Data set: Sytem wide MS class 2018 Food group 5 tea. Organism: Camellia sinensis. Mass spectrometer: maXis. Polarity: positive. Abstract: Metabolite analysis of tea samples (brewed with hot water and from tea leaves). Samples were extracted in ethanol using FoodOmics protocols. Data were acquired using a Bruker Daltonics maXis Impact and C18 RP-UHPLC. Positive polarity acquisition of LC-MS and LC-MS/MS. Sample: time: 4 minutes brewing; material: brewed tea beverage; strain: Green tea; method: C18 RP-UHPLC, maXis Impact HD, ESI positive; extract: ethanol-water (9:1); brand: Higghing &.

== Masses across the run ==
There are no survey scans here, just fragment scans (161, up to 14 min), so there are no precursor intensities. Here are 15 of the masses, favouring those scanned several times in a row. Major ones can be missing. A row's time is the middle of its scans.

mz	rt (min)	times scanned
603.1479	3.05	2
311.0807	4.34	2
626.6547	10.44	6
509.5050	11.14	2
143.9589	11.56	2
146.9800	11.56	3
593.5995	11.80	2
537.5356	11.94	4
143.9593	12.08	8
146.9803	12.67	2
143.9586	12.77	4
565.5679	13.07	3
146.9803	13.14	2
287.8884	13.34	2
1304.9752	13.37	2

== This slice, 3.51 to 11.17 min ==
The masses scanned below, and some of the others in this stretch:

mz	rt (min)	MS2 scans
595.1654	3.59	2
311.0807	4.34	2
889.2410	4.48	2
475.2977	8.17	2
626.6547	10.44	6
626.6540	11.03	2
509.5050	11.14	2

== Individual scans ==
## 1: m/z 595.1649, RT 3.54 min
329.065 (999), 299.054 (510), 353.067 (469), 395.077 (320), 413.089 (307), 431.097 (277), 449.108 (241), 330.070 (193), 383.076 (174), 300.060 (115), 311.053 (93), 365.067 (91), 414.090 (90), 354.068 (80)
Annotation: Ion formula C27H31O15+; adduct and structure open. This scan alone may not settle the call.
Peak formulas, by exact mass:
- 449.108 = C21H21O11+
- 431.097 = C21H19O10+
- 413.089 = C14H21O14+
- 383.076 = C20H15O8+
- 353.067 = C19H13O7+
- 329.065 = C17H13O7+
- 311.053 = C17H11O6+
- 300.060 = C16H12O6+•
- 299.054 = C16H11O6+

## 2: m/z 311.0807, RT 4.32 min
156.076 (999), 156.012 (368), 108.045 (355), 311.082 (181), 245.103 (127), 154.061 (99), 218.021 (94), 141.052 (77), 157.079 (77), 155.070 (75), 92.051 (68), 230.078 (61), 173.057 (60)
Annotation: [M+H]+ of C12H14N4O4S, probably Sulfadimethoxine, COc1cc(NS(=O)(=O)c2ccc(N)cc2)nc(OC)n1. Likely class: Benzene and substituted derivatives.
Ranked candidates for C12H14N4O4S [M+H]+:
- Sulfadimethoxine, COc1cc(NS(=O)(=O)c2ccc(N)cc2)nc(OC)n1 0.79
- sulphamoprine, COc1cc(OC)nc(NS(=O)(=O)c2ccc(N)cc2)n1 0.09
- Sulfadoxine, COc1ncnc(NS(=O)(=O)c2ccc(N)cc2)c1OC 0.05
- other 0.07
Peak formulas, by exact mass:
- 311.082 = C12H15N4O4S+ (precursor)
- 245.103 = C12H13N4O2+
- 218.021 = C6H8N3O4S+ from *S(=O)(=O)Nc1cc(OC)nc(OC)n1
- 156.076 = C6H10N3O2+ from *Nc1cc(OC)nc(OC)n1
- 156.012 = C6H6NO2S+ from *S(=O)(=O)c1ccc(N)cc1
- 155.070 = C8H11O3+
- 154.061 = C6H8N3O2+ from *Nc1cc(OC)nc(OC)n1
- 108.045 = C6H6NO+

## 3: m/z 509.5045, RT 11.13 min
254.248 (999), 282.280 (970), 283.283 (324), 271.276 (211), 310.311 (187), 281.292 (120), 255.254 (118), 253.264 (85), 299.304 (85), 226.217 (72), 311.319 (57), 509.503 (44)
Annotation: Tentatively N-[2-(tetradecanoylamino)ethyl]hexadecanamide, CCCCCCCCCCCCCCCC(=O)NCCNC(=O)CCCCCCCCCCCCC or a related isomer (C32H64N2O2, [M+H]+). Likely class: Fatty Acyls.
Peak formulas, by exact mass:
- 509.503 = C32H65N2O2+ (precursor)
- 310.311 = C20H40NO+
- 299.304 = C18H39N2O+
- 282.280 = C18H36NO+
- 271.276 = C16H35N2O+
- 254.248 = C16H32NO+
- 253.264 = C16H33N2+
- 226.217 = C14H28NO+

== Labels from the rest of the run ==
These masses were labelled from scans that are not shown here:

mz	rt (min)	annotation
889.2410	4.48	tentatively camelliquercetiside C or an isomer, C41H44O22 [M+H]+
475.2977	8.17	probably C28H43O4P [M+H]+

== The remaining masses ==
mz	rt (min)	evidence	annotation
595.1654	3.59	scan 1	probably C27H31O15+
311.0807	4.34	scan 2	likely Sulfadimethoxine, C12H14N4O4S [M+H]+, often an added standard
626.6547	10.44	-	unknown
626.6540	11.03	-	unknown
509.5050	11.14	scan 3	tentatively N-[2-(tetradecanoylamino)ethyl]hexadecanamide or an isomer, C32H64N2O2 [M+H]+, usually a lab contaminant